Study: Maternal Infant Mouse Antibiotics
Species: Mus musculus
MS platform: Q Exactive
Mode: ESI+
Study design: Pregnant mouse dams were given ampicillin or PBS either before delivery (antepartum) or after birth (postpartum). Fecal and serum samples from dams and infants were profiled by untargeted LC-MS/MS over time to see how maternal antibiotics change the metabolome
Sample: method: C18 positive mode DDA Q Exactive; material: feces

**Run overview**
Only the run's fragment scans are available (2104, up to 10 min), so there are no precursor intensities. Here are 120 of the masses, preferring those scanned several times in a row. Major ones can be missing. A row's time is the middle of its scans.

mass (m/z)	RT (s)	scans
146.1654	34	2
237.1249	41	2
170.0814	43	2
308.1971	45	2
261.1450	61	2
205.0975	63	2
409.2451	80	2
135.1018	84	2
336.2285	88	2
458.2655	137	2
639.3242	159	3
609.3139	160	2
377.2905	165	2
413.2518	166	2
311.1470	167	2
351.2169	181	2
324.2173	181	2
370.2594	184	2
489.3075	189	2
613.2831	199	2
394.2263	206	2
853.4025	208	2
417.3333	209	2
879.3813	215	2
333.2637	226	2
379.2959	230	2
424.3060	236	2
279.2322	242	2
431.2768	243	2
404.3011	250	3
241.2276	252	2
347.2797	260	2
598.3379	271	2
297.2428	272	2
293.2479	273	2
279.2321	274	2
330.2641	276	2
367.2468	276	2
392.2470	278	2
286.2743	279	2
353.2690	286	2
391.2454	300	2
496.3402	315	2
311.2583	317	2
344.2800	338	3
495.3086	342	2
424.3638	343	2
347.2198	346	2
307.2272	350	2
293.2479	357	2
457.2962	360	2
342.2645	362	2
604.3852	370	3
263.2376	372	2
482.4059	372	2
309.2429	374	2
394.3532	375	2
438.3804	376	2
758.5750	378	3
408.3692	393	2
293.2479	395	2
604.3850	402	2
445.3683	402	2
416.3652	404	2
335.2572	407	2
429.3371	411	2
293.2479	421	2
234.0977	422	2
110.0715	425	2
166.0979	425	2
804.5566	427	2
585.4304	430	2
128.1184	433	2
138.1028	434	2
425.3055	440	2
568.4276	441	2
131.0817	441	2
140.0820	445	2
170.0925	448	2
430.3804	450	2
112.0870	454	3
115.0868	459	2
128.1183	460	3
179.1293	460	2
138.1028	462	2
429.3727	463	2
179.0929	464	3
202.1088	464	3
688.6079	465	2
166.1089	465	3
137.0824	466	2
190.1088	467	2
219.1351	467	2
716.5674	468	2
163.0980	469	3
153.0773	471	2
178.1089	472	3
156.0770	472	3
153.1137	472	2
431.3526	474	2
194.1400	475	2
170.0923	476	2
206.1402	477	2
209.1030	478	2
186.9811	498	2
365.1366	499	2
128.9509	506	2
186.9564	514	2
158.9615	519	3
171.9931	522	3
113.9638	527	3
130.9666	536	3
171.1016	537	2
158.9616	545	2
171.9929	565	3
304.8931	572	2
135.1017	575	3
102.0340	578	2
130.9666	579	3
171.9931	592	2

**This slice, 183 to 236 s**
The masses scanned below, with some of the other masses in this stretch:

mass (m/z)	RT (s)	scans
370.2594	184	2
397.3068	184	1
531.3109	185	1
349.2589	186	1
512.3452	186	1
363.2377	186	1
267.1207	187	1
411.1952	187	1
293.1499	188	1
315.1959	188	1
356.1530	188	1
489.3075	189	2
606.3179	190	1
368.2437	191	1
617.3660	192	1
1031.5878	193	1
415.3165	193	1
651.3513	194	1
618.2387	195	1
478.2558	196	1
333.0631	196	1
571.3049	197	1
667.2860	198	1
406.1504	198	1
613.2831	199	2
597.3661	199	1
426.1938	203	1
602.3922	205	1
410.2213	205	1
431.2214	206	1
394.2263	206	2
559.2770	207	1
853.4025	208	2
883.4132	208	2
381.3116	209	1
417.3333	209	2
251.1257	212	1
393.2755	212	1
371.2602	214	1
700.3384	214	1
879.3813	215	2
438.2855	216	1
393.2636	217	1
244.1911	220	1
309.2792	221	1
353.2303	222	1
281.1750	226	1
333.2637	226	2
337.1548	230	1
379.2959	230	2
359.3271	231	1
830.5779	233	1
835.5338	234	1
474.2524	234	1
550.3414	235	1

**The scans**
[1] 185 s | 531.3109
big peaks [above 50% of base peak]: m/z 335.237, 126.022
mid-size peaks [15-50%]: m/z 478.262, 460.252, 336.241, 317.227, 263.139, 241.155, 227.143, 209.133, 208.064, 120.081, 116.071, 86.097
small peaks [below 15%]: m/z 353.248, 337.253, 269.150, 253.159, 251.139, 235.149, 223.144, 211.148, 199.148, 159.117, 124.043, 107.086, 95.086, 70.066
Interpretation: Ion C26H47N2O7S+, likely [M+NH4]+ of C26H43NO7S; structure open. A better scan would help confirm this.
Assigned peaks:
478.262: C26H40NO5S+ (2 H2O + NH3 lost)
460.252: C26H38NO4S+
269.150: C13H21N2O4+
263.139: C14H19N2O3+
251.139: C13H19N2O3+
241.155: C12H21N2O3+
227.143: C16H19O+
223.144: C12H19N2O2+
211.148: C16H19+
208.064: C7H14NO4S+
199.148: C15H19+
159.117: C12H15+
126.022: C2H8NO3S+
124.043: C3H10NO2S+
120.081: C8H10N+
116.071: C5H10NO2+
107.086: C8H11+
95.086: C7H11+
86.097: C5H12N+
70.066: C4H8N+

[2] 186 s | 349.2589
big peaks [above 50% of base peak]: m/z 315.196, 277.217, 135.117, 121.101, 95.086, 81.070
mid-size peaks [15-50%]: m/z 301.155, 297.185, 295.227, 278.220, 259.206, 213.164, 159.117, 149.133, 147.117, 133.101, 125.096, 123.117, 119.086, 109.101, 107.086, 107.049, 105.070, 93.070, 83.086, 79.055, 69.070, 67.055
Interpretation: Mass differences fit 3 H2O to 295.227. Low-mass fragments fit 149.133 C11H17+, 147.117 C11H15+, 135.117 C10H15+, 133.101 C10H13+, 125.096 C8H13O+, 123.117 C9H15+, 121.101 C9H13+, 119.086 C9H11+, 109.101 C8H13+, 107.086 C8H11+, 107.049 C7H7O+, 105.070 C8H9+, 95.086 C7H11+, 93.070 C7H9+, 83.086 C6H11+, 81.070 C6H9+, 79.055 C6H7+, 69.070 C5H9+, 67.055 C5H7+.

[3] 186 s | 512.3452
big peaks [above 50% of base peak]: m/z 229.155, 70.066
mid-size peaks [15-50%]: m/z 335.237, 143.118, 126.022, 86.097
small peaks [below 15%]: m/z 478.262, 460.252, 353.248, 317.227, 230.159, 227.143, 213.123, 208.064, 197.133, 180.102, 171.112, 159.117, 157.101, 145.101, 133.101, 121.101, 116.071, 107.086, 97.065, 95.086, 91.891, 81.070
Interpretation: Ion C25H46N5O6+, likely [M+H]+ of C25H45N5O6; structure open.
Assigned peaks:
229.155: C11H21N2O3+
227.143: C16H19O+
213.123: C10H17N2O3+
197.133: C15H17+
180.102: C10H14NO2+
159.117: C12H15+
157.101: C12H13+
145.101: C11H13+
143.118: C7H15N2O+
133.101: C10H13+
121.101: C9H13+
116.071: C5H10NO2+
107.086: C8H11+
97.065: C6H9O+
95.086: C7H11+
86.097: C5H12N+
81.070: C6H9+
70.066: C4H8N+

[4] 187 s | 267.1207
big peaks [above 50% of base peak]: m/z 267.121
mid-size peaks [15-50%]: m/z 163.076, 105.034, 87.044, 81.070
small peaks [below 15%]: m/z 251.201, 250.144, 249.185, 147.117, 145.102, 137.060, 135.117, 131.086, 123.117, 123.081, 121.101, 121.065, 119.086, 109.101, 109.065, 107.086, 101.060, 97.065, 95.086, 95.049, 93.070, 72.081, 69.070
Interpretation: Ion formula C12H20NaO5+; adduct and structure open. This ion alone may not settle the call.
Assigned peaks:
267.121: C12H20NaO5+ precursor
163.076: C10H11O2+
147.117: C11H15+
145.102: C11H13+
137.060: C8H9O2+
135.117: C10H15+ (C2H5NaO5 lost)
131.086: C10H11+
123.117: C9H15+ (C3H5NaO5 lost)
123.081: C8H11O+ (C4H9NaO4 lost)
121.101: C9H13+ (C3H7NaO5 lost)
121.065: C8H9O+
119.086: C9H11+
109.101: C8H13+ (C4H7NaO5 lost)
109.065: C7H9O+ (C5H11NaO4 lost)
107.086: C8H11+ (C4H9NaO5 lost)
105.034: C7H5O+
101.060: C5H9O2+ (C7H11NaO3 lost)
97.065: C6H9O+ (C6H11NaO4 lost)
95.086: C7H11+ (C5H9NaO5 lost)
95.049: C6H7O+ (C6H13NaO4 lost)
93.070: C7H9+ (C5H11NaO5 lost)
87.044: C4H7O2+ (C8H13NaO3 lost)
81.070: C6H9+ (C6H11NaO5 lost)
69.070: C5H9+ (C7H11NaO5 lost)

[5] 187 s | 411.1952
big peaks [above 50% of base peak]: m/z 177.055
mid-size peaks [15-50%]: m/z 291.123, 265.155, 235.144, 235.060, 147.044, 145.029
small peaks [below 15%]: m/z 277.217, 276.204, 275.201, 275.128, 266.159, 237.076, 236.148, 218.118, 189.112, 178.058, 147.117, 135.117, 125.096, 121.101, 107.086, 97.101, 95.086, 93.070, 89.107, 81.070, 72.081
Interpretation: Formula candidates: C20H31N2O5S+ 0.67. The first would be C20H30N2O5S as [M+H]+. Assuming C20H31N2O5S+: peaks explained: 291.123 C16H19O5+, 277.217 C18H29O2+, 275.201 C18H27O2+, 265.155 C14H21N2O3+, 237.076 C12H13O5+, 235.144 C13H19N2O2+, 235.060 C12H11O5+, 218.118 C13H16NO2+, 189.112 C9H17O4+, 177.055 C10H9O3+, 147.044 C9H7O2+, 145.029 C9H5O2+, 125.096 C8H13O+, 107.086 C8H11+, 97.101 C7H13+, 93.070 C7H9+, 89.107 C4H13N2+, 81.070 C6H9+, 72.081 C4H10N+.

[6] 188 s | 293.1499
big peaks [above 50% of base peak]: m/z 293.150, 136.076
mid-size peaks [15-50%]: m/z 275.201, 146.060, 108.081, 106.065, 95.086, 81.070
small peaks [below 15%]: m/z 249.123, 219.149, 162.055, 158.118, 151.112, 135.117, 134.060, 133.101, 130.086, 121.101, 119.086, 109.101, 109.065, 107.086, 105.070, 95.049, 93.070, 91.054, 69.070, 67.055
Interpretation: Ion formula probably C15H21N2O4+. This ion alone may not settle the call.
Assigned peaks:
293.150: C15H21N2O4+ precursor
249.123: C13H17N2O3+ (C2H4O lost)
219.149: C13H19N2O+ (C2H2O3 lost)
162.055: C9H8NO2+ (C6H13NO2 lost)
158.118: C8H16NO2+ (C7H5NO2 lost)
151.112: C10H15O+ (C5H6N2O3 lost)
146.060: C9H8NO+ (C6H13NO3 lost)
136.076: C8H10NO+ (C7H11NO3 lost)
135.117: C10H15+ (C5H6N2O4 lost)
134.060: C8H8NO+ (C7H13NO3 lost)
133.101: C10H13+ (C5H8N2O4 lost)
130.086: C6H12NO2+ (C9H9NO2 lost)
121.101: C9H13+ (C6H8N2O4 lost)
119.086: C9H11+ (C6H10N2O4 lost)
109.101: C8H13+ (C7H8N2O4 lost)
109.065: C7H9O+ (C8H12N2O3 lost)
108.081: C7H10N+ (C8H11NO4 lost)
107.086: C8H11+ (C7H10N2O4 lost)
106.065: C7H8N+ (C8H13NO4 lost)
105.070: C8H9+ (C7H12N2O4 lost)
95.086: C7H11+ (C8H10N2O4 lost)
95.049: C6H7O+ (C9H14N2O3 lost)
93.070: C7H9+
91.054: C7H7+
81.070: C6H9+
69.070: C5H9+
67.055: C5H7+

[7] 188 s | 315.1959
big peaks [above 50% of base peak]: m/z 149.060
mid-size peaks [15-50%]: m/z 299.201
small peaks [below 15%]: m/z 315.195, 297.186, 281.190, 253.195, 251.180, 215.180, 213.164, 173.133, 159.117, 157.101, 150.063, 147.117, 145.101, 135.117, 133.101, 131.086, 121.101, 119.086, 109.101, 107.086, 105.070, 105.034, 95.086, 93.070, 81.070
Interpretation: Ion formula C20H27O3+; adduct and structure open.
Assigned peaks:
315.195: C20H27O3+ precursor
297.186: C20H25O2+ (H2O lost)
253.195: C19H25+ (CH2O3 lost)
215.180: C16H23+ (C4H4O3 lost)
159.117: C12H15+ (C8H12O3 lost)
149.060: C9H9O2+ (C11H18O lost)
145.101: C11H13+ (C9H14O3 lost)
133.101: C10H13+ (C10H14O3 lost)
109.101: C8H13+
107.086: C8H11+
105.034: C7H5O+
95.086: C7H11+
81.070: C6H9+

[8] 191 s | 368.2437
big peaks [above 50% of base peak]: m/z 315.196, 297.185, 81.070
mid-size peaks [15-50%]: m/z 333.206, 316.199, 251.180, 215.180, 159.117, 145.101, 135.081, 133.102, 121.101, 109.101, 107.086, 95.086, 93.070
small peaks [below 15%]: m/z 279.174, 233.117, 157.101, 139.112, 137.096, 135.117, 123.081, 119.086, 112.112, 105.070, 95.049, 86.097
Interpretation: Ion formula C20H34NO5+; adduct and structure open.
Assigned peaks:
333.206: C20H29O4+ (H2O + NH3 lost)
315.196: C20H27O3+ (2 H2O + NH3 lost)
297.185: C20H25O2+
279.174: C20H23O+
251.180: C19H23+
215.180: C16H23+ (C4H11NO5 lost)
159.117: C12H15+
157.101: C12H13+
145.101: C11H13+
139.112: C9H15O+
137.096: C9H13O+
135.117: C10H15+
135.081: C9H11O+
133.102: C10H13+
123.081: C8H11O+
121.101: C9H13+
119.086: C9H11+
109.101: C8H13+
107.086: C8H11+
105.070: C8H9+
95.086: C7H11+
95.049: C6H7O+
93.070: C7H9+
81.070: C6H9+

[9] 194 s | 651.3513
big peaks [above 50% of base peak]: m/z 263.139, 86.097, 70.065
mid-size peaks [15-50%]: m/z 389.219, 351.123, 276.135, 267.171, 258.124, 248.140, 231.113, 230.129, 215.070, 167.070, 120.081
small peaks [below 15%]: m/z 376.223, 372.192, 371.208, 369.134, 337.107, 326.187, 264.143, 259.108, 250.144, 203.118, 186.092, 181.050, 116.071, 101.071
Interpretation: Ion C34H47N6O7+, likely [M+H]+ of C34H46N6O7; structure open. Likely class: Polypeptides.
Assigned peaks:
389.219: C20H29N4O4+
376.223: C20H30N3O4+
372.192: C20H26N3O4+
369.134: C21H21O6+
351.123: C21H19O5+
337.107: C20H17O5+
326.187: C19H24N3O2+
276.135: C14H18N3O3+
267.171: C14H23N2O3+
263.139: C14H19N2O3+
259.108: C14H15N2O3+
258.124: C14H16N3O2+
248.140: C13H18N3O2+
231.113: C13H15N2O2+
230.129: C13H16N3O+
215.070: C13H11O3+
203.118: C12H15N2O+
186.092: C12H12NO+
181.050: C9H9O4+
167.070: C9H11O3+
120.081: C8H10N+
116.071: C5H10NO2+
101.071: C4H9N2O+
86.097: C5H12N+
70.065: C4H8N+

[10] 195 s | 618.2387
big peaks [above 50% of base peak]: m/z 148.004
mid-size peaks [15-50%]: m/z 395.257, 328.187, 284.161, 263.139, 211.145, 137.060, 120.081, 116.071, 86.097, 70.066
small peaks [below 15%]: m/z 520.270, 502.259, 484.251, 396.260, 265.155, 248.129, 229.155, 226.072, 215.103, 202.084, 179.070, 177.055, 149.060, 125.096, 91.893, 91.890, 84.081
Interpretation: Ion C26H45NNaO10S2+, likely [M+Na]+ of C26H45NO10S2; structure open. Likely class: Steroids and steroid derivatives.
Assigned peaks:
520.270: C26H43NNaO6S+ (H2O4S lost)
484.251: C22H39NNaO9+ (C4H6OS2 lost)
248.129: C14H18NO3+
202.084: C10H13NNaO2+
179.070: C10H11O3+
177.055: C10H9O3+
149.060: C9H9O2+
137.060: C8H9O2+
125.096: C8H13O+
120.081: C8H10N+
116.071: C5H10NO2+
86.097: C5H12N+
84.081: C5H10N+
70.066: C4H8N+

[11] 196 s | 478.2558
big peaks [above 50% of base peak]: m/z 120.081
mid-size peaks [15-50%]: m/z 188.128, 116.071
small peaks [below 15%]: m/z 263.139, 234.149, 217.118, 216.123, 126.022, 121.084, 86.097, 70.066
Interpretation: Ion C24H36N3O7+, likely [M+H]+ of C24H35N3O7; structure open. Likely class: Carboxylic acids and derivatives.
Assigned peaks:
263.139: C14H19N2O3+
234.149: C14H20NO2+
216.123: C10H18NO4+
188.128: C9H18NO3+
120.081: C8H10N+
116.071: C5H10NO2+
86.097: C5H12N+
70.066: C4H8N+

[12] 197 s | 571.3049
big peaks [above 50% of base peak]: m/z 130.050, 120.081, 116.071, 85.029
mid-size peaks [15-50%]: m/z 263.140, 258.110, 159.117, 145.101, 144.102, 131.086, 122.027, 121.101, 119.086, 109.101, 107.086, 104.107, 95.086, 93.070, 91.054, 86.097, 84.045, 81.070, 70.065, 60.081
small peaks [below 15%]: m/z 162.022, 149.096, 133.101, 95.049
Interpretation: Ion formula C26H48N2NaO8S+; adduct and structure open. This ion alone may not settle the call.
Assigned peaks:
263.140: C14H19N2O3+
162.022: C5H8NO3S+
159.117: C12H15+
149.096: C10H13O+
145.101: C11H13+
144.102: C7H14NO2+
133.101: C10H13+
131.086: C10H11+
130.050: C5H8NO3+
122.027: C3H8NO2S+
121.101: C9H13+
120.081: C8H10N+
119.086: C9H11+
116.071: C5H10NO2+
109.101: C8H13+
107.086: C8H11+
104.107: C5H14NO+
95.086: C7H11+
95.049: C6H7O+
93.070: C7H9+
91.054: C7H7+
86.097: C5H12N+
85.029: C4H5O2+
84.045: C4H6NO+
81.070: C6H9+
70.065: C4H8N+
60.081: C3H10N+

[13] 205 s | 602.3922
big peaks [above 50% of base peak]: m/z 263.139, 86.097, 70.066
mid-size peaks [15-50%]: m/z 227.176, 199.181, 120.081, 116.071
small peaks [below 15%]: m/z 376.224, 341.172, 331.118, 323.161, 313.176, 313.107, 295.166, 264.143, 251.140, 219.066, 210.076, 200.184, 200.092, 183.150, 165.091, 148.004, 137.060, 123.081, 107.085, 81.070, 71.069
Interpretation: Ion C32H52N5O6+, likely [M+H]+ of C32H51N5O6; structure open. Likely class: Polypeptides.
Assigned peaks:
376.224: C20H30N3O4+
341.172: C16H25N2O6+
323.161: C16H23N2O5+
313.176: C15H25N2O5+
313.107: C18H17O5+
295.166: C15H23N2O4+
263.139: C14H19N2O3+
227.176: C12H23N2O2+
219.066: C12H11O4+
200.092: C9H14NO4+
199.181: C11H23N2O+
165.091: C10H13O2+
137.060: C8H9O2+
120.081: C8H10N+
116.071: C5H10NO2+
86.097: C5H12N+
70.066: C4H8N+

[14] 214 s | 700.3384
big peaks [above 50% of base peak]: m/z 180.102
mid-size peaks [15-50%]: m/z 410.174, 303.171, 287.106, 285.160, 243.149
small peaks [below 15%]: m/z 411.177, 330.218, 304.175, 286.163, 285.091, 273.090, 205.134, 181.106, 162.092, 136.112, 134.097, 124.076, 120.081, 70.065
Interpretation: Ion C35H50N5O8S+, likely [M+H]+ of C35H49N5O8S; structure open. Likely class: Tetrapyrroles and derivatives.
Assigned peaks:
410.174: C19H28N3O5S+
330.218: C19H28N3O2+
303.171: C17H23N2O3+
273.090: C11H17N2O4S+
243.149: C15H19N2O+
205.134: C12H17N2O+
180.102: C10H14NO2+
162.092: C10H12NO+
134.097: C9H12N+
124.076: C7H10NO+
70.065: C4H8N+
Chance of each structure for C35H49N5O8S [M+H]+:
0.06 CCC1=C(C)C(Cc2[nH]c(Cc3[nH]c(CC4NC(=O)C(C)=C4CC)c(C)c3CCC(=O)O)c(CCC(=O)NCCS(=O)(=O)O)c2C)NC1=O (in silico)
0.05 CCC1=C(C)C(Cc2[nH]c(Cc3[nH]c(CC4NC(=O)C(C)=C4CC)c(C)c3CCC(=O)NCCS(=O)(=O)O)c(CCC(=O)O)c2C)NC1=O (in silico)
0.89 other

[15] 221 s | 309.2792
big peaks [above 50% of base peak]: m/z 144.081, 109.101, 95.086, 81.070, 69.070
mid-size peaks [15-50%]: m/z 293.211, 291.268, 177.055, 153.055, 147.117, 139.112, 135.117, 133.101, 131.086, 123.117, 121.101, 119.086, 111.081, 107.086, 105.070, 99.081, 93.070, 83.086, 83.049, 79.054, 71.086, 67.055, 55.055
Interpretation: Ion formula C20H37O2+; adduct and structure open.
Assigned peaks:
291.268: C20H35O+ (H2O lost)
147.117: C11H15+
139.112: C9H15O+ (C11H22O lost)
135.117: C10H15+ (C10H22O2 lost)
133.101: C10H13+
131.086: C10H11+
123.117: C9H15+ (C11H22O2 lost)
121.101: C9H13+ (C11H24O2 lost)
119.086: C9H11+
111.081: C7H11O+ (C13H26O lost)
109.101: C8H13+
107.086: C8H11+
105.070: C8H9+
99.081: C6H11O+
95.086: C7H11+
93.070: C7H9+
83.086: C6H11+
83.049: C5H7O+
81.070: C6H9+
79.054: C6H7+
71.086: C5H11+
69.070: C5H9+
67.055: C5H7+
55.055: C4H7+

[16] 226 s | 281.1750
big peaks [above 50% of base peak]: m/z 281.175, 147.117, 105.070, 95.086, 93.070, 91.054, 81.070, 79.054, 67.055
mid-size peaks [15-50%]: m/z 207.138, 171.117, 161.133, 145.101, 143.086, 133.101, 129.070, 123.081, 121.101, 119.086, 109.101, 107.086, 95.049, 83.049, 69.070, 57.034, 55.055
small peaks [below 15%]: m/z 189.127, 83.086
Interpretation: Ion formula C16H25O4+; adduct and structure open.
Assigned peaks:
281.175: C16H25O4+ precursor
207.138: C13H19O2+ (C3H6O2 lost)
189.127: C13H17O+ (C3H8O3 lost)
171.117: C13H15+
161.133: C12H17+ (C4H8O4 lost)
147.117: C11H15+ (C5H10O4 lost)
145.101: C11H13+ (C5H12O4 lost)
143.086: C11H11+
133.101: C10H13+ (C6H12O4 lost)
129.070: C10H9+
123.081: C8H11O+ (C8H14O3 lost)
121.101: C9H13+ (C7H12O4 lost)
119.086: C9H11+ (C7H14O4 lost)
109.101: C8H13+ (C8H12O4 lost)
107.086: C8H11+ (C8H14O4 lost)
105.070: C8H9+ (C8H16O4 lost)
95.086: C7H11+ (C9H14O4 lost)
95.049: C6H7O+ (C10H18O3 lost)
93.070: C7H9+ (C9H16O4 lost)
91.054: C7H7+ (C9H18O4 lost)
83.086: C6H11+ (C10H14O4 lost)
83.049: C5H7O+ (C11H18O3 lost)
81.070: C6H9+
79.054: C6H7+
69.070: C5H9+
67.055: C5H7+
57.034: C3H5O+
55.055: C4H7+

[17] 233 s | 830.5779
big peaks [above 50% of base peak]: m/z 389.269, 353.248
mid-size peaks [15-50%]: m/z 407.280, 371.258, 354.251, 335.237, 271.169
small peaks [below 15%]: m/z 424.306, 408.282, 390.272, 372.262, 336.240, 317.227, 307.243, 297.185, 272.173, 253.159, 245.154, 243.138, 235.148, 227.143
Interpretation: [2M+NH4]+ of C24H38O5; probably 3-Dehydrocholic acid, CC(CCC(=O)O)C1CCC2C3C(O)CC4CC(=O)CCC4(C)C3CC(O)C12C or a near isomer. Likely class: Steroids and steroid derivatives. This ion alone may not settle the call.
Assigned peaks:
424.306: C24H42NO5+
407.280: C24H39O5+
389.269: C24H37O4+
371.258: C24H35O3+
353.248: C24H33O2+
335.237: C24H31O+
317.227: C24H29+
307.243: C23H31+
297.185: C20H25O2+
271.169: C18H23O2+
253.159: C18H21O+
245.154: C16H21O2+
243.138: C16H19O2+
235.148: C18H19+
227.143: C16H19O+

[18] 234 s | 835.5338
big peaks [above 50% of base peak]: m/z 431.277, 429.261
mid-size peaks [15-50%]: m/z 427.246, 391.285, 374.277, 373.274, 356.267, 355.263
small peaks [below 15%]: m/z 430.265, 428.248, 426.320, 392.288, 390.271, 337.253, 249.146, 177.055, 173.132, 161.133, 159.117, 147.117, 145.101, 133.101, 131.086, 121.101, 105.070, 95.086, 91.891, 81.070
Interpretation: Elutes with scan 17, and together they fit one molecule, C24H38O5, as [2M+NH4]+ there and [2M+Na]+ here. That would make the ion C48H76NaO10+.
Assigned peaks:
431.277: C24H40NaO5+
429.261: C24H38NaO5+
427.246: C24H36NaO5+
391.285: C24H39O4+
373.274: C24H37O3+
355.263: C24H35O2+
337.253: C24H33O+
173.132: C13H17+
161.133: C12H17+
159.117: C12H15+
147.117: C11H15+
145.101: C11H13+
133.101: C10H13+
131.086: C10H11+
105.070: C8H9+
95.086: C7H11+
81.070: C6H9+

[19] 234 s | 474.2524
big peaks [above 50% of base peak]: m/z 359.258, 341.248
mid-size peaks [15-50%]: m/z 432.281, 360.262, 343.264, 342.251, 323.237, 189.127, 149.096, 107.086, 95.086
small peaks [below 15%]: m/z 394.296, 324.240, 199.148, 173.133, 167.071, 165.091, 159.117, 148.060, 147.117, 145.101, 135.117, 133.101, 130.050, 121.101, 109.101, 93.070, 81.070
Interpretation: Low-mass fragments fit 173.133 C13H17+, 167.071 C9H11O3+, 159.117 C12H15+, 149.096 C10H13O+, 148.060 C5H10NO4+, 147.117 C11H15+, 145.101 C11H13+, 135.117 C10H15+, 133.101 C10H13+, 130.050 C5H8NO3+, 121.101 C9H13+, 109.101 C8H13+, 107.086 C8H11+, 95.086 C7H11+, 93.070 C7H9+, 81.070 C6H9+.

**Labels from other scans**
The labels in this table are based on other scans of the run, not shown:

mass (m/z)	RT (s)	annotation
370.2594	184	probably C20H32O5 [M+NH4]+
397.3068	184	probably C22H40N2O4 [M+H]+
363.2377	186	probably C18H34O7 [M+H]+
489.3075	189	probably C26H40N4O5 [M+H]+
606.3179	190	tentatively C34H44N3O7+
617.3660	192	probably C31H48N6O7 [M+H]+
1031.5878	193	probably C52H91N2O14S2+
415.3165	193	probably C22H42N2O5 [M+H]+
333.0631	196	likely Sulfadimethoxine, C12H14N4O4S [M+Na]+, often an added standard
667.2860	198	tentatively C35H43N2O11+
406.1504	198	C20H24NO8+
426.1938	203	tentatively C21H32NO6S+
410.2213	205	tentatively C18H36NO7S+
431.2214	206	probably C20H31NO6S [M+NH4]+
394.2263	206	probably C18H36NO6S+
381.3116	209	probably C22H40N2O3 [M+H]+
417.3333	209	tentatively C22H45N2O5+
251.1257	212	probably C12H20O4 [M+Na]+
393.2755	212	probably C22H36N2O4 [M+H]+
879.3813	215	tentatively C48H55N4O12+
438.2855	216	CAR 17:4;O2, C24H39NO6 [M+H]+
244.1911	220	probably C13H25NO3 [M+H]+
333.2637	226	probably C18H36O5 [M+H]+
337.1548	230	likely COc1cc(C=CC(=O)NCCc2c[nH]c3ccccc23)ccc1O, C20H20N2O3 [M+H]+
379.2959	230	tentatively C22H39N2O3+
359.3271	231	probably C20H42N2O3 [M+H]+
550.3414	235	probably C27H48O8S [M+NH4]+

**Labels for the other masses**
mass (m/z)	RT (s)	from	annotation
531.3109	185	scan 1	probably C26H43NO7S [M+NH4]+
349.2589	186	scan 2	unassigned
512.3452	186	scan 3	probably C25H45N5O6 [M+H]+
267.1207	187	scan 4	probably C12H20NaO5+
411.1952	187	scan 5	unassigned
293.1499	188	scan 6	tentatively C15H21N2O4+
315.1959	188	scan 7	C20H27O3+
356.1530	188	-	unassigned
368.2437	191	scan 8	C20H34NO5+
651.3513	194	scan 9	probably C34H46N6O7 [M+H]+
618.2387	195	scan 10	probably C26H45NO10S2 [M+Na]+
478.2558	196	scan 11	probably C24H35N3O7 [M+H]+
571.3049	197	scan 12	probably C26H48N2NaO8S+
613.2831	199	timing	probably [M+NH4]+ of the molecule that gives 618.2387 (C26H45NO10S2)
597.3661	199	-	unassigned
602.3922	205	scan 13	probably C32H51N5O6 [M+H]+
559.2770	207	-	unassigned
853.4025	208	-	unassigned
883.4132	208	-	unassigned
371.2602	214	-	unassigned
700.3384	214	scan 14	probably C35H49N5O8S [M+H]+
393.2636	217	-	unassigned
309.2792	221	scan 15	C20H37O2+
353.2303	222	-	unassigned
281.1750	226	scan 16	C16H25O4+
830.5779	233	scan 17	likely 3-Dehydrocholic acid or an isomer, C24H38O5 [2M+NH4]+
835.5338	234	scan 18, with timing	probably [2M+Na]+ of the molecule that gives 830.5779 (likely 3-Dehydrocholic acid or an isomer)
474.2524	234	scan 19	unassigned

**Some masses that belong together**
- At 195 s, 2 masses probably come from one molecule, C26H45NO10S2: 618.2387 [M+Na]+ and 613.2831 [M+NH4]+.
- At 233 s, 2 masses probably come from one molecule, likely 3-Dehydrocholic acid or an isomer (C24H38O5): 830.5779 [2M+NH4]+ and 835.5338 [2M+Na]+.